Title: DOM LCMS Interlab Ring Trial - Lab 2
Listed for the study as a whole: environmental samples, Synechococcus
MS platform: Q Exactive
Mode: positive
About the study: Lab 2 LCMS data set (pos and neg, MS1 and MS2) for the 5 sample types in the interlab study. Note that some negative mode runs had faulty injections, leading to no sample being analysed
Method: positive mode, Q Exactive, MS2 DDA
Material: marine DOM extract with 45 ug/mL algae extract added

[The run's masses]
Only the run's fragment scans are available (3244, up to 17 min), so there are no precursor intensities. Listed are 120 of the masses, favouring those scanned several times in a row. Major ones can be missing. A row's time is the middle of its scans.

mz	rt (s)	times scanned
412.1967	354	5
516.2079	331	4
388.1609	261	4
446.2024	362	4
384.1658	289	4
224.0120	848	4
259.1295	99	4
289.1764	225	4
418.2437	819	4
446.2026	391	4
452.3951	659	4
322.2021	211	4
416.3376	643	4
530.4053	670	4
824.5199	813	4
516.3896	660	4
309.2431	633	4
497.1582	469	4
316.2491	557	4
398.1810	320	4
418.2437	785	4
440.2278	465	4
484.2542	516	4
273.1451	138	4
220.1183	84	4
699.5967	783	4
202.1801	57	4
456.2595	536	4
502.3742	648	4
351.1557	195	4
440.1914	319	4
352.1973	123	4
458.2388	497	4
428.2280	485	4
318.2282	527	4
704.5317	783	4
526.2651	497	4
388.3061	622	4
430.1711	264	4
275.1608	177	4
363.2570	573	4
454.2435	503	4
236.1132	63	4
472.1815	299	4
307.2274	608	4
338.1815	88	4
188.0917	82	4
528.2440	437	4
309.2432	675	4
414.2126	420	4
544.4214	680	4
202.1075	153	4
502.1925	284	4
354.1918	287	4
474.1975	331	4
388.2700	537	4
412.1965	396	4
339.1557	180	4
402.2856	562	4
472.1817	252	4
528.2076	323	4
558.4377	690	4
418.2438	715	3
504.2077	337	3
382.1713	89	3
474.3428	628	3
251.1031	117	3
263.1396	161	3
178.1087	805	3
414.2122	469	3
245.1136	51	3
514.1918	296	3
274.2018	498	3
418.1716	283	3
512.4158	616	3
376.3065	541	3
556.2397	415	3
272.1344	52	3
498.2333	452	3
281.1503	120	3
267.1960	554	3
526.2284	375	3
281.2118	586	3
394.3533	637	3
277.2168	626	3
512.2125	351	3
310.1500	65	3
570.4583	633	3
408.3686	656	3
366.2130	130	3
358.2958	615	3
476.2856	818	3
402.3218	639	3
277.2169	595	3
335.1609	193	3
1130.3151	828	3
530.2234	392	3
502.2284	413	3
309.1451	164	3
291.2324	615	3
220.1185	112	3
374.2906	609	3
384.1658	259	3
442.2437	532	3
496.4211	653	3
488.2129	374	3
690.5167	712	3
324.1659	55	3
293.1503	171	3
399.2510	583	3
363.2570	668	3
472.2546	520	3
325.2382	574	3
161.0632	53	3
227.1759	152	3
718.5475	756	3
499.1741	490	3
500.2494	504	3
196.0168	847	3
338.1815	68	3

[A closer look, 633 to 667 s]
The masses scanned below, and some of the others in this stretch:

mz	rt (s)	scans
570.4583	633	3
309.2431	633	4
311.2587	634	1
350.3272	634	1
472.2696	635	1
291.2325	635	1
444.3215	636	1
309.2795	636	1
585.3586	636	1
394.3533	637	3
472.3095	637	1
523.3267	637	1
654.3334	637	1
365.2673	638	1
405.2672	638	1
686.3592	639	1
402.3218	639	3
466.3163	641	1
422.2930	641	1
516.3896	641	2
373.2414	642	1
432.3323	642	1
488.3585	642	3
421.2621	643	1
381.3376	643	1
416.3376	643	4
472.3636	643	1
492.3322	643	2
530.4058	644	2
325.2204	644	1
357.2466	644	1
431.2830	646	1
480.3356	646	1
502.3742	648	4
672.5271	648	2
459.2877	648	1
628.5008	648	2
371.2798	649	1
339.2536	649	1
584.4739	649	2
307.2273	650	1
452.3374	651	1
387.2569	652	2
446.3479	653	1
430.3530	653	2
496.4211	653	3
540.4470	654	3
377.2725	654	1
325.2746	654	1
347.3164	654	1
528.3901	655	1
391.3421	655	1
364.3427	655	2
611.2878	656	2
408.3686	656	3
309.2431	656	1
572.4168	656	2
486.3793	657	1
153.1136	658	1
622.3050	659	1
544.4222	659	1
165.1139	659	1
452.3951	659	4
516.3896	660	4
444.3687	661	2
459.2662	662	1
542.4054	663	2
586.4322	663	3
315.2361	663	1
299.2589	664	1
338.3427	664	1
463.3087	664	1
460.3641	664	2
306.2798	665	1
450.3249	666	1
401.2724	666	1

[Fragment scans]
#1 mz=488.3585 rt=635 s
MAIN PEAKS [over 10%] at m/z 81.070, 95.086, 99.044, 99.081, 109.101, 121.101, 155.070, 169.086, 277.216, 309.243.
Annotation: Ion formula probably C26H50NO7+. This scan alone may not settle the call.
Peaks: m/z 309.243 C19H33O3+; m/z 169.086 C9H13O3+; m/z 155.070 C8H11O3+; m/z 121.101 C9H13+; m/z 109.101 C8H13+; m/z 99.081 C6H11O+; m/z 99.044 C5H7O2+; m/z 95.086 C7H11+; m/z 81.070 C6H9+

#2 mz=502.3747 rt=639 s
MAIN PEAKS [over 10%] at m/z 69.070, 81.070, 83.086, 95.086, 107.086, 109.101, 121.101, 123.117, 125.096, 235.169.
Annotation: Ion formula probably C27H52NO7+.
Peaks: m/z 235.169 C15H23O2+; m/z 125.096 C8H13O+; m/z 123.117 C9H15+; m/z 121.101 C9H13+; m/z 109.101 C8H13+; m/z 107.086 C8H11+; m/z 95.086 C7H11+; m/z 83.086 C6H11+; m/z 81.070 C6H9+; m/z 69.070 C5H9+

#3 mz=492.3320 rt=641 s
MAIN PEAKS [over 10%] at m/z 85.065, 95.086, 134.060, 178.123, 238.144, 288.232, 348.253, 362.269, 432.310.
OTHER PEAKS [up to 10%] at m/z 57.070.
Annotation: Ion formula probably C28H46NO6+.
Peaks: m/z 432.310 C26H42NO4+; m/z 362.269 C22H36NO3+; m/z 348.253 C21H34NO3+; m/z 288.232 C19H30NO+; m/z 238.144 C13H20NO3+; m/z 178.123 C11H16NO+; m/z 134.060 C8H8NO+; m/z 95.086 C7H11+; m/z 85.065 C5H9O+; m/z 57.070 C4H9+

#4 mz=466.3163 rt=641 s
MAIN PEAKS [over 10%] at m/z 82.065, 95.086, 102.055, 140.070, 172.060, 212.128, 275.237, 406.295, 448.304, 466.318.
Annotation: The ion is C26H44NO6+.
Peaks: m/z 466.318 precursor; m/z 448.304 C26H42NO5+; m/z 406.295 C24H40NO4+; m/z 275.237 C19H31O+; m/z 212.128 C11H18NO3+; m/z 172.060 C7H10NO4+; m/z 140.070 C7H10NO2+; m/z 102.055 C4H8NO2+; m/z 95.086 C7H11+; m/z 82.065 C5H8N+

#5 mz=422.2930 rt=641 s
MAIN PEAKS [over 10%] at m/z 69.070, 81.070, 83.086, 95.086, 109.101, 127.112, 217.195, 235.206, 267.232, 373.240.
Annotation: Ion C21H44NO5S+, likely [M+NH4]+ of C21H40O5S; structure open.
Peaks: m/z 373.240 C20H37O4S+; m/z 267.232 C17H31O2+; m/z 217.195 C16H25+; m/z 127.112 C8H15O+; m/z 109.101 C8H13+; m/z 95.086 C7H11+; m/z 83.086 C6H11+; m/z 81.070 C6H9+; m/z 69.070 C5H9+

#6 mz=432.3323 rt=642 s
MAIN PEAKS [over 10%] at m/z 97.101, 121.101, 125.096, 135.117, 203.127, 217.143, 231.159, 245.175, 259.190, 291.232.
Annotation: Ion C23H46NO6+, likely [M+NH4]+ of C23H42O6; structure open.
Peaks: m/z 259.190 C14H27O4+; m/z 245.175 C13H25O4+; m/z 231.159 C12H23O4+; m/z 217.143 C11H21O4+; m/z 203.127 C10H19O4+; m/z 135.117 C10H15+; m/z 125.096 C8H13O+; m/z 121.101 C9H13+; m/z 97.101 C7H13+

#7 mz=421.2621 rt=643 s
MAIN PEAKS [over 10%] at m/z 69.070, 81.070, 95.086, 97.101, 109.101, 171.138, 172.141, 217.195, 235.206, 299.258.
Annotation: Formula candidates: C21H41O6S+, score 0.26. Fragments with one fitting formula: 109.101 C8H13+, 97.101 C7H13+, 95.086 C7H11+, 81.070 C6H9+, 69.070 C5H9+.

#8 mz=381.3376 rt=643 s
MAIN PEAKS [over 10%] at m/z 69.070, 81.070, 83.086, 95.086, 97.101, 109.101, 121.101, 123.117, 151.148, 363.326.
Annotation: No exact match. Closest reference: FA 22:1 ([M+H]+ 339.3258), shifted by +42.0106 (+C2H2O). Likely C24H44O3, observed as [M+H]+. Treat the relationship as a lead only.
Peaks: m/z 363.326 C24H43O2+; m/z 151.148 C11H19+; m/z 123.117 C9H15+; m/z 121.101 C9H13+; m/z 109.101 C8H13+; m/z 97.101 C7H13+; m/z 95.086 C7H11+; m/z 83.086 C6H11+; m/z 81.070 C6H9+; m/z 69.070 C5H9+

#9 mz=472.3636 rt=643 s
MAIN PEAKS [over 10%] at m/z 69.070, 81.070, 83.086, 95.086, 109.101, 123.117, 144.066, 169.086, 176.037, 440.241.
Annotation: The ion is C26H50NO6+.
Peaks: m/z 169.086 C9H13O3+; m/z 123.117 C9H15+; m/z 109.101 C8H13+; m/z 95.086 C7H11+; m/z 83.086 C6H11+; m/z 81.070 C6H9+; m/z 69.070 C5H9+

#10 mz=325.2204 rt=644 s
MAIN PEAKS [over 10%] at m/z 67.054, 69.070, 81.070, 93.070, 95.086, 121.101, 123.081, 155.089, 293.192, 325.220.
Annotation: Fragments with one fitting formula: 121.101 C9H13+, 95.086 C7H11+, 93.070 C7H9+, 81.070 C6H9+, 69.070 C5H9+, 67.054 C5H7+.

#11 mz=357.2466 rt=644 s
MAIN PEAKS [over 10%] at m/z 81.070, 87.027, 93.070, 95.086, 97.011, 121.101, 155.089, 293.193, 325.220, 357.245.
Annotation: Ion formula probably C20H37O3S+.
Peaks: m/z 357.245 precursor; m/z 325.220 C19H33O2S+; m/z 293.193 C18H29OS+; m/z 155.089 C9H15S+; m/z 121.101 C9H13+; m/z 97.011 C5H5S+; m/z 95.086 C7H11+; m/z 93.070 C7H9+; m/z 87.027 C4H7S+; m/z 81.070 C6H9+

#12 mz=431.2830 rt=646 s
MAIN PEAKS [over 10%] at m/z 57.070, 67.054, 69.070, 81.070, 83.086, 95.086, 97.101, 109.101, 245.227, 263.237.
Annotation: Formula candidates: C23H43O5S+, score 0.47. Fragments with one fitting formula: 109.101 C8H13+, 97.101 C7H13+, 95.086 C7H11+, 83.086 C6H11+, 81.070 C6H9+, 69.070 C5H9+, 67.054 C5H7+, 57.070 C4H9+.

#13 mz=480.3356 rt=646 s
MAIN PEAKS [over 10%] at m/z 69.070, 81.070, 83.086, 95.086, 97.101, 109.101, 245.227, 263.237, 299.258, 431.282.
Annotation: Ion C24H50NO6S+, likely [M+NH4]+ of C24H46O6S; structure open. Likely class: Fatty Acyls.
Peaks: m/z 431.282 C23H43O5S+; m/z 299.258 C18H35O3+; m/z 263.237 C18H31O+; m/z 245.227 C18H29+; m/z 109.101 C8H13+; m/z 97.101 C7H13+; m/z 95.086 C7H11+; m/z 83.086 C6H11+; m/z 81.070 C6H9+; m/z 69.070 C5H9+

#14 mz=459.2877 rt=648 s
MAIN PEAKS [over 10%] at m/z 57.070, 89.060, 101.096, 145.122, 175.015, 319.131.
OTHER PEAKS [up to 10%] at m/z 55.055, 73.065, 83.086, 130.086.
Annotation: Formula candidates: C24H44O6P+, score 0.73. If right, neutral C24H43O6P, [M+H]+. Assuming C24H44O6P+: fragment formulas: 319.131 C14H24O6P+, 175.015 C6H8O4P+, 145.122 C8H17O2+, 101.096 C6H13O+, 83.086 C6H11+, 73.065 C4H9O+, 57.070 C4H9+, 55.055 C4H7+.

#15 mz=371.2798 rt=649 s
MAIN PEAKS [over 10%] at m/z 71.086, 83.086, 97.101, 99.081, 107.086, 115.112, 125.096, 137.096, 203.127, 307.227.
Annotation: Ion C21H39O5+, likely [M+H]+ of C21H38O5; structure open. Likely class: Fatty Acyls.
Peaks: m/z 307.227 C19H31O3+; m/z 203.127 C10H19O4+; m/z 137.096 C9H13O+; m/z 125.096 C8H13O+; m/z 115.112 C7H15O+; m/z 107.086 C8H11+; m/z 99.081 C6H11O+; m/z 97.101 C7H13+; m/z 83.086 C6H11+; m/z 71.086 C5H11+

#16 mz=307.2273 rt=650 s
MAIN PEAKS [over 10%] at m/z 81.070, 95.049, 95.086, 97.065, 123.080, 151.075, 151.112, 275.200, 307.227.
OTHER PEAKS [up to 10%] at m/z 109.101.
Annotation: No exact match. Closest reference: FA 18:3;O2 ([M+H-H2O]+ 293.2111), shifted by +14.0157 (+CH2). Ion formula C19H31O3+. Most simply one more CH2 (methylated form or homolog), position undetermined. The link is tentative.
Peaks: m/z 307.227 precursor; m/z 275.200 C18H27O2+; m/z 151.112 C10H15O+; m/z 109.101 C8H13+; m/z 97.065 C6H9O+; m/z 95.086 C7H11+; m/z 95.049 C6H7O+; m/z 81.070 C6H9+

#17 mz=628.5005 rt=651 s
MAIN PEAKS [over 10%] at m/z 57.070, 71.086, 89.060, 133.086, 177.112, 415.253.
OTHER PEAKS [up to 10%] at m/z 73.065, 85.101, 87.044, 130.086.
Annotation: The ion is C32H70NO10+. Likely class: Organooxygen compounds.
Peaks: m/z 415.253 C18H39O10+; m/z 177.112 C8H17O4+; m/z 133.086 C6H13O3+; m/z 89.060 C4H9O2+; m/z 87.044 C4H7O2+; m/z 85.101 C6H13+; m/z 73.065 C4H9O+; m/z 71.086 C5H11+; m/z 57.070 C4H9+

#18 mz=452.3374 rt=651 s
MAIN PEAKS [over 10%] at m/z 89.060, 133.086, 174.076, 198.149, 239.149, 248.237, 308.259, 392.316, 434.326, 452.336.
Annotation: Ion formula probably C26H46NO5+.
Peaks: m/z 452.336 precursor; m/z 434.326 C26H44NO4+; m/z 392.316 C24H42NO3+; m/z 308.259 C19H34NO2+; m/z 248.237 C17H30N+; m/z 198.149 C11H20NO2+; m/z 174.076 C7H12NO4+

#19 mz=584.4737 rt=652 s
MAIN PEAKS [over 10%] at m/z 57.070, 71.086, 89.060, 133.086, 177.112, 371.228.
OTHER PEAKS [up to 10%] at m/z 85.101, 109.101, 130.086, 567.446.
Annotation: The ion is C30H66NO9+. Likely class: Organooxygen compounds.
Peaks: m/z 567.446 C30H63O9+; m/z 371.228 C16H35O9+; m/z 177.112 C8H17O4+; m/z 133.086 C6H13O3+; m/z 109.101 C8H13+; m/z 89.060 C4H9O2+; m/z 85.101 C6H13+; m/z 71.086 C5H11+; m/z 57.070 C4H9+

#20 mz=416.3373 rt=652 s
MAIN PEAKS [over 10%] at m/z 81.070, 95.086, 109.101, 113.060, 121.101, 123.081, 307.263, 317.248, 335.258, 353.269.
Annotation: Ion C23H46NO5+, likely [M+NH4]+ of C23H42O5; structure open.
Peaks: m/z 353.269 C21H37O4+; m/z 335.258 C21H35O3+; m/z 317.248 C21H33O2+; m/z 307.263 C20H35O2+; m/z 121.101 C9H13+; m/z 113.060 C6H9O2+; m/z 109.101 C8H13+; m/z 95.086 C7H11+; m/z 81.070 C6H9+

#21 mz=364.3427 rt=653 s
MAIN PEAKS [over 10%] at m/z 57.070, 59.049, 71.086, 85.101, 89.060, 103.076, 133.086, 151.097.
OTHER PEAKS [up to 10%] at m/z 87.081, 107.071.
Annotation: [M+NH4]+ of C20H42O4; a weak lead is 2-[2-(2-tetradecoxyethoxy)ethoxy]ethanol, CCCCCCCCCCCCCCOCCOCCOCCO or something close to it. Likely class: Organooxygen compounds.
Peaks: m/z 151.097 C6H15O4+; m/z 107.071 C4H11O3+; m/z 103.076 C5H11O2+; m/z 87.081 C5H11O+; m/z 85.101 C6H13+; m/z 71.086 C5H11+; m/z 59.049 C3H7O+; m/z 57.070 C4H9+

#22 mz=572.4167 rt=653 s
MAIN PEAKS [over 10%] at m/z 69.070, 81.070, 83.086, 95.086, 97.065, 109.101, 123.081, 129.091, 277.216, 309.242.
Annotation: Ion formula probably C31H58NO8+.
Peaks: m/z 309.242 C19H33O3+; m/z 277.216 C18H29O2+; m/z 129.091 C7H13O2+; m/z 109.101 C8H13+; m/z 97.065 C6H9O+; m/z 95.086 C7H11+; m/z 83.086 C6H11+; m/z 81.070 C6H9+; m/z 69.070 C5H9+

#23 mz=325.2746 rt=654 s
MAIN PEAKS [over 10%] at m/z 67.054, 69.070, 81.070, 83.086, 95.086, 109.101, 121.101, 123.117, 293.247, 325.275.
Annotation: The ion is C20H37O3+.
Peaks: m/z 325.275 precursor; m/z 293.247 C19H33O2+; m/z 123.117 C9H15+; m/z 121.101 C9H13+; m/z 109.101 C8H13+; m/z 95.086 C7H11+; m/z 83.086 C6H11+; m/z 81.070 C6H9+; m/z 69.070 C5H9+; m/z 67.054 C5H7+

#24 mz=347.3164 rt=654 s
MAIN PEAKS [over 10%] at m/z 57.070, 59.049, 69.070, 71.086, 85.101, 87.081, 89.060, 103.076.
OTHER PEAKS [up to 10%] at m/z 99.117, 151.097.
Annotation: Appears at about the same time as scan 21, and the two masses fit one molecule, C20H42O4, as [M+NH4]+ there and [M+H]+ here. So this ion is probably C20H43O4+.
Peaks: m/z 151.097 C6H15O4+; m/z 103.076 C5H11O2+; m/z 99.117 C7H15+; m/z 87.081 C5H11O+; m/z 85.101 C6H13+; m/z 71.086 C5H11+; m/z 69.070 C5H9+; m/z 59.049 C3H7O+; m/z 57.070 C4H9+

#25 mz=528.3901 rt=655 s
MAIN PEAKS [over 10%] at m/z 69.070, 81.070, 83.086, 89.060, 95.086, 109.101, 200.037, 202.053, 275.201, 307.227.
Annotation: The ion is C29H54NO7+. This scan alone may not settle the call.
Peaks: m/z 307.227 C19H31O3+; m/z 275.201 C18H27O2+; m/z 109.101 C8H13+; m/z 95.086 C7H11+; m/z 83.086 C6H11+; m/z 81.070 C6H9+; m/z 69.070 C5H9+

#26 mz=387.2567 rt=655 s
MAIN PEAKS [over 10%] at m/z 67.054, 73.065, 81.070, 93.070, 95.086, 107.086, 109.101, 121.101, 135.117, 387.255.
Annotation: Formula candidates: C21H39O4S+, score 0.51. If right, neutral C21H38O4S, [M+H]+. Assuming C21H39O4S+: peaks explained: 135.117 C10H15+, 121.101 C9H13+, 109.101 C8H13+, 107.086 C8H11+, 95.086 C7H11+, 93.070 C7H9+, 81.070 C6H9+, 73.065 C4H9O+, 67.054 C5H7+.

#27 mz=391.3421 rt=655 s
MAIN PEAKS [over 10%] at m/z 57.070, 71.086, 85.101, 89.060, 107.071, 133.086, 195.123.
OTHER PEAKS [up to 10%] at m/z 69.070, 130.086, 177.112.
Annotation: The ion is C22H47O5+. Likely class: Organooxygen compounds.
Peaks: m/z 195.123 C8H19O5+; m/z 107.071 C4H11O3+; m/z 85.101 C6H13+; m/z 71.086 C5H11+; m/z 69.070 C5H9+; m/z 57.070 C4H9+

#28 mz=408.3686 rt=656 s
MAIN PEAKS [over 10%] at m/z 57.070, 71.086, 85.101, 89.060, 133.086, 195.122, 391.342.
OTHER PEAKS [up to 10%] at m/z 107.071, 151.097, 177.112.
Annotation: [M+NH4]+ of C22H46O5; a weak lead is 2-[2-[2-(2-tetradecoxyethoxy)ethoxy]ethoxy]ethanol, CCCCCCCCCCCCCCOCCOCCOCCOCCO or something close to it. Likely class: Organooxygen compounds.
Peaks: m/z 391.342 C22H47O5+; m/z 195.122 C8H19O5+; m/z 151.097 C6H15O4+; m/z 107.071 C4H11O3+; m/z 85.101 C6H13+; m/z 71.086 C5H11+; m/z 57.070 C4H9+

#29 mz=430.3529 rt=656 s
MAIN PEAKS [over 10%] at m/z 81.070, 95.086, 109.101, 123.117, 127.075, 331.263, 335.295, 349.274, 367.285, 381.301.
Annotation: Ion C24H48NO5+, likely [M+NH4]+ of C24H44O5; structure open.
Peaks: m/z 381.301 C23H41O4+; m/z 367.285 C22H39O4+; m/z 349.274 C22H37O3+; m/z 335.295 C22H39O2+; m/z 331.263 C22H35O2+; m/z 127.075 C7H11O2+; m/z 123.117 C9H15+; m/z 109.101 C8H13+; m/z 95.086 C7H11+; m/z 81.070 C6H9+

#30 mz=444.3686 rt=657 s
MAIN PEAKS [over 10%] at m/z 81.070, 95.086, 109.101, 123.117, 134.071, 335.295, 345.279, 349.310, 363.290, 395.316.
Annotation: The ion is C25H50NO5+. Likely class: Fatty Acyls.
Peaks: m/z 395.316 C24H43O4+; m/z 363.290 C23H39O3+; m/z 349.310 C23H41O2+; m/z 345.279 C23H37O2+; m/z 335.295 C22H39O2+; m/z 123.117 C9H15+; m/z 109.101 C8H13+; m/z 95.086 C7H11+; m/z 81.070 C6H9+

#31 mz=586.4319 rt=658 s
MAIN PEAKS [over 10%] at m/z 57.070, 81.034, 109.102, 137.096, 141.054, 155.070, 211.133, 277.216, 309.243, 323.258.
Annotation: Ion C32H60NO8+, likely [M+NH4]+ of C32H56O8; structure open.
Peaks: m/z 323.258 C20H35O3+; m/z 309.243 C19H33O3+; m/z 277.216 C18H29O2+; m/z 211.133 C12H19O3+; m/z 155.070 C8H11O3+; m/z 141.054 C7H9O3+; m/z 137.096 C9H13O+; m/z 109.102 C8H13+; m/z 81.034 C5H5O+; m/z 57.070 C4H9+

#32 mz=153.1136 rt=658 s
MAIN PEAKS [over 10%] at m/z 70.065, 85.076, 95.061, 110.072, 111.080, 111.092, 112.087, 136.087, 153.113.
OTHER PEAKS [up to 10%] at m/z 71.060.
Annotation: The ion is C7H13N4+.
Peaks: m/z 153.113 precursor; m/z 136.087 C7H10N3+; m/z 112.087 C5H10N3+; m/z 111.092 C6H11N2+; m/z 110.072 C5H8N3+; m/z 95.061 C5H7N2+; m/z 85.076 C4H9N2+; m/z 71.060 C3H7N2+; m/z 70.065 C4H8N+

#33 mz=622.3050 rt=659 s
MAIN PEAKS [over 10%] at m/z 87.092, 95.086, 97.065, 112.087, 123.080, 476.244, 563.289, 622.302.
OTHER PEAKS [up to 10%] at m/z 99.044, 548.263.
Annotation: Fragments with one fitting formula: 112.087 C5H10N3+, 99.044 C5H7O2+, 97.065 C6H9O+, 95.086 C7H11+, 87.092 C4H11N2+.

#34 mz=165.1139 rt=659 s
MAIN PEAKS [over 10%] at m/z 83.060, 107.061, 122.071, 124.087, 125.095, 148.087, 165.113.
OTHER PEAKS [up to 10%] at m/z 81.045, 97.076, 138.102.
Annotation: The ion is C8H13N4+.
Peaks: m/z 165.113 precursor; m/z 148.087 C8H10N3+; m/z 138.102 C7H12N3+; m/z 124.087 C6H10N3+; m/z 122.071 C6H8N3+; m/z 107.061 C6H7N2+; m/z 97.076 C5H9N2+; m/z 83.060 C4H7N2+; m/z 81.045 C4H5N2+

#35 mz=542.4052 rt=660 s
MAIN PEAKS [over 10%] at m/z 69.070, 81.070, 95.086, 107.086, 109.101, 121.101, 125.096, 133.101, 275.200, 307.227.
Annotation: Ion C30H56NO7+, likely [M+NH4]+ of C30H52O7; structure open.
Peaks: m/z 307.227 C19H31O3+; m/z 275.200 C18H27O2+; m/z 133.101 C10H13+; m/z 125.096 C8H13O+; m/z 121.101 C9H13+; m/z 109.101 C8H13+; m/z 107.086 C8H11+; m/z 95.086 C7H11+; m/z 81.070 C6H9+; m/z 69.070 C5H9+

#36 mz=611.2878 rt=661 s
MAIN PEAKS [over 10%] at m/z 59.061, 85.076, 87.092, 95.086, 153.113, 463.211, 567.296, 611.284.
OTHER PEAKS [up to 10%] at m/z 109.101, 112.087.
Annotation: Ion formula probably C35H39N4O6+. This spectrum alone may not be enough to confirm it.
Peaks: m/z 611.284 precursor; m/z 567.296 C34H39N4O4+; m/z 153.113 C7H13N4+; m/z 112.087 C5H10N3+; m/z 109.101 C8H13+; m/z 95.086 C7H11+; m/z 87.092 C4H11N2+; m/z 85.076 C4H9N2+; m/z 59.061 C2H7N2+

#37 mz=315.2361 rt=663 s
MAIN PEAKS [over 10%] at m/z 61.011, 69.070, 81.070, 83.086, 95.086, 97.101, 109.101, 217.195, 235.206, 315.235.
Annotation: Formula candidates: C18H35O2S+, score 0.76. Assuming C18H35O2S+: peaks explained: 235.206 C16H27O+, 217.195 C16H25+, 109.101 C8H13+, 97.101 C7H13+, 95.086 C7H11+, 83.086 C6H11+, 81.070 C6H9+, 69.070 C5H9+, 61.011 C2H5S+.

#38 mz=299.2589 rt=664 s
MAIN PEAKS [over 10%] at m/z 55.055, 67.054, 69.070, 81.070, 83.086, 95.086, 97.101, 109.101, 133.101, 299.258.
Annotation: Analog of FA 18:2; mass difference +18.0106, +H2O. That gives C18H35O3+. Reads as water added: a hydrated form, or a less dehydrated ion of the same compound. The link is tentative.
Peaks: m/z 299.258 precursor; m/z 133.101 C10H13+; m/z 109.101 C8H13+; m/z 97.101 C7H13+; m/z 95.086 C7H11+; m/z 83.086 C6H11+; m/z 81.070 C6H9+; m/z 69.070 C5H9+; m/z 67.054 C5H7+; m/z 55.055 C4H7+

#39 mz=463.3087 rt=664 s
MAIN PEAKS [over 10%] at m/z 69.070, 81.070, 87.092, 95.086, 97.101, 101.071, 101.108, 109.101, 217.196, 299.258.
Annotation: Fragments with one fitting formula: 109.101 C8H13+, 101.108 C5H13N2+, 101.071 C4H9N2O+, 97.101 C7H13+, 95.086 C7H11+, 87.092 C4H11N2+, 81.070 C6H9+, 69.070 C5H9+.

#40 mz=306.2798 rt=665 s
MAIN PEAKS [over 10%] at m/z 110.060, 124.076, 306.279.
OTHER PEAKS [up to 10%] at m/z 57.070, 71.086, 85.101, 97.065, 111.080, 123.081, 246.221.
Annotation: [M+H]+ of C20H35NO; a weak lead is 4-(tetradecylamino)phenol, CCCCCCCCCCCCCCNc1ccc(O)cc1 or something close to it.
Peaks: m/z 306.279 precursor; m/z 246.221 C17H28N+; m/z 124.076 C7H10NO+; m/z 111.080 C7H11O+; m/z 110.060 C6H8NO+; m/z 97.065 C6H9O+; m/z 85.101 C6H13+; m/z 71.086 C5H11+; m/z 57.070 C4H9+

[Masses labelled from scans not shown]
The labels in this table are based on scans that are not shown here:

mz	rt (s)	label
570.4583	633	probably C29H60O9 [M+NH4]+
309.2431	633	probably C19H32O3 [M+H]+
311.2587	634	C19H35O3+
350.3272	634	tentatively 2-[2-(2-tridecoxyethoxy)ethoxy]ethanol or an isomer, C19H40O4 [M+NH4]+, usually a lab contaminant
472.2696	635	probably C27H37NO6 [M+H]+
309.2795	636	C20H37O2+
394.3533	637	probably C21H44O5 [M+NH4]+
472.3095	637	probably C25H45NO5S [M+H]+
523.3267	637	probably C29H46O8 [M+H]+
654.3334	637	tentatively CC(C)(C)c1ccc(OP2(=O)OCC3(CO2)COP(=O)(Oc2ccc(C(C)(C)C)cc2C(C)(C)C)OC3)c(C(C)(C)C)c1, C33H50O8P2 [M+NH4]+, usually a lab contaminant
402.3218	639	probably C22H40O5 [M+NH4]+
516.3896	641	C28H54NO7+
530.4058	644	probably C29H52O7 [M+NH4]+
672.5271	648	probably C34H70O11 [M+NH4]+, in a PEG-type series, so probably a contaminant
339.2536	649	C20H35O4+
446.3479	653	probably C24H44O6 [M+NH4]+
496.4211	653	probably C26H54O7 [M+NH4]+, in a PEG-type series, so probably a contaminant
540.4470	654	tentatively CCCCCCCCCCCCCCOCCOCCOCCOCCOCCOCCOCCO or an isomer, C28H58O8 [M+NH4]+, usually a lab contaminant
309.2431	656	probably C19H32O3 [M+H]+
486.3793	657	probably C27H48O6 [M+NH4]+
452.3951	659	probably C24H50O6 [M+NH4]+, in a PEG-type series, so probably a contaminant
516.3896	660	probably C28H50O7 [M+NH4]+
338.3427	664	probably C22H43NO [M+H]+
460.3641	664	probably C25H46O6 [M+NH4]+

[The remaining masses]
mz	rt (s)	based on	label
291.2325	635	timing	probably [M+H-H2O]+ of the molecule that gives 309.2431 (C19H32O3)
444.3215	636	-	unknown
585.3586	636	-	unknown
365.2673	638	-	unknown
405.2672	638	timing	probably [M+H]+ of the molecule that gives 422.2930 (C21H40O5S)
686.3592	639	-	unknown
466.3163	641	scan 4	C26H44NO6+
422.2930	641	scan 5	probably C21H40O5S [M+NH4]+
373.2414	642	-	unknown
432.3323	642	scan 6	probably C23H42O6 [M+NH4]+
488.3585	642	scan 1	tentatively C26H50NO7+
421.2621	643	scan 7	unknown
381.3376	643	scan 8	probably C24H44O3 [M+H]+
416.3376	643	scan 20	probably C23H42O5 [M+NH4]+
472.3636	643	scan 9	C26H50NO6+
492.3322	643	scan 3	tentatively C28H46NO6+
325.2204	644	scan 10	unknown
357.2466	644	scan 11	tentatively C20H37O3S+
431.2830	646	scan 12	unknown
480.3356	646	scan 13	probably C24H46O6S [M+NH4]+
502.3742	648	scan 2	tentatively C27H52NO7+, in a PEG-type series, so probably a contaminant
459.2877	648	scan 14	unknown
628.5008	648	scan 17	C32H70NO10+, in a PEG-type series, so probably a contaminant
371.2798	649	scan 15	probably C21H38O5 [M+H]+
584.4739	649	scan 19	C30H66NO9+, in a PEG-type series, so probably a contaminant
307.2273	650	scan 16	C19H31O3+
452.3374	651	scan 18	tentatively C26H46NO5+
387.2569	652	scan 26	unknown
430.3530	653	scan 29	probably C24H44O5 [M+NH4]+
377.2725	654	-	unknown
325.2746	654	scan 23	C20H37O3+
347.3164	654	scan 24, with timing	probably [M+H]+ of the molecule that gives 364.3427 (tentatively 2-[2-(2-tetradecoxyethoxy)ethoxy]ethanol or an isomer), usually a lab contaminant
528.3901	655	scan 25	probably C29H54NO7+
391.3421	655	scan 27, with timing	probably [M+H]+ of the molecule that gives 408.3686 (C22H46O5), usually a lab contaminant
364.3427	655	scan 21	tentatively 2-[2-(2-tetradecoxyethoxy)ethoxy]ethanol or an isomer, C20H42O4 [M+NH4]+, usually a lab contaminant
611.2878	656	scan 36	tentatively C35H39N4O6+
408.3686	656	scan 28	tentatively 2-[2-[2-(2-tetradecoxyethoxy)ethoxy]ethoxy]ethanol or an isomer, C22H46O5 [M+NH4]+, usually a lab contaminant
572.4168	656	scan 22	tentatively C31H58NO8+
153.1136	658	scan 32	C7H13N4+
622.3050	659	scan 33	unknown
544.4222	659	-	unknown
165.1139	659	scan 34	C8H13N4+
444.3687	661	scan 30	C25H50NO5+
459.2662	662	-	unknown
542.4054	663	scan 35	probably C30H52O7 [M+NH4]+
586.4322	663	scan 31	probably C32H56O8 [M+NH4]+
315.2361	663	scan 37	unknown
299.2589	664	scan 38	C18H35O3+
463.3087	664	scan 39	unknown
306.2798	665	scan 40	tentatively 4-(tetradecylamino)phenol or an isomer, C20H35NO [M+H]+
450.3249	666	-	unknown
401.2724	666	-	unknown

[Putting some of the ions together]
- At 633 s, 2 masses probably come from one molecule, C19H32O3: 309.2431 [M+H]+ and 291.2325 [M+H-H2O]+.
- At 641 s, 2 masses probably come from one molecule, C21H40O5S: 422.2930 [M+NH4]+ and 405.2672 [M+H]+.
- At 655 s, 2 masses probably come from one molecule, tentatively 2-[2-(2-tetradecoxyethoxy)ethoxy]ethanol or an isomer (C20H42O4), usually a lab contaminant: 364.3427 [M+NH4]+ and 347.3164 [M+H]+.
- At 656 s, 2 masses probably come from one molecule, tentatively 2-[2-[2-(2-tetradecoxyethoxy)ethoxy]ethoxy]ethanol or an isomer (C22H46O5), usually a lab contaminant: 408.3686 [M+NH4]+ and 391.3421 [M+H]+.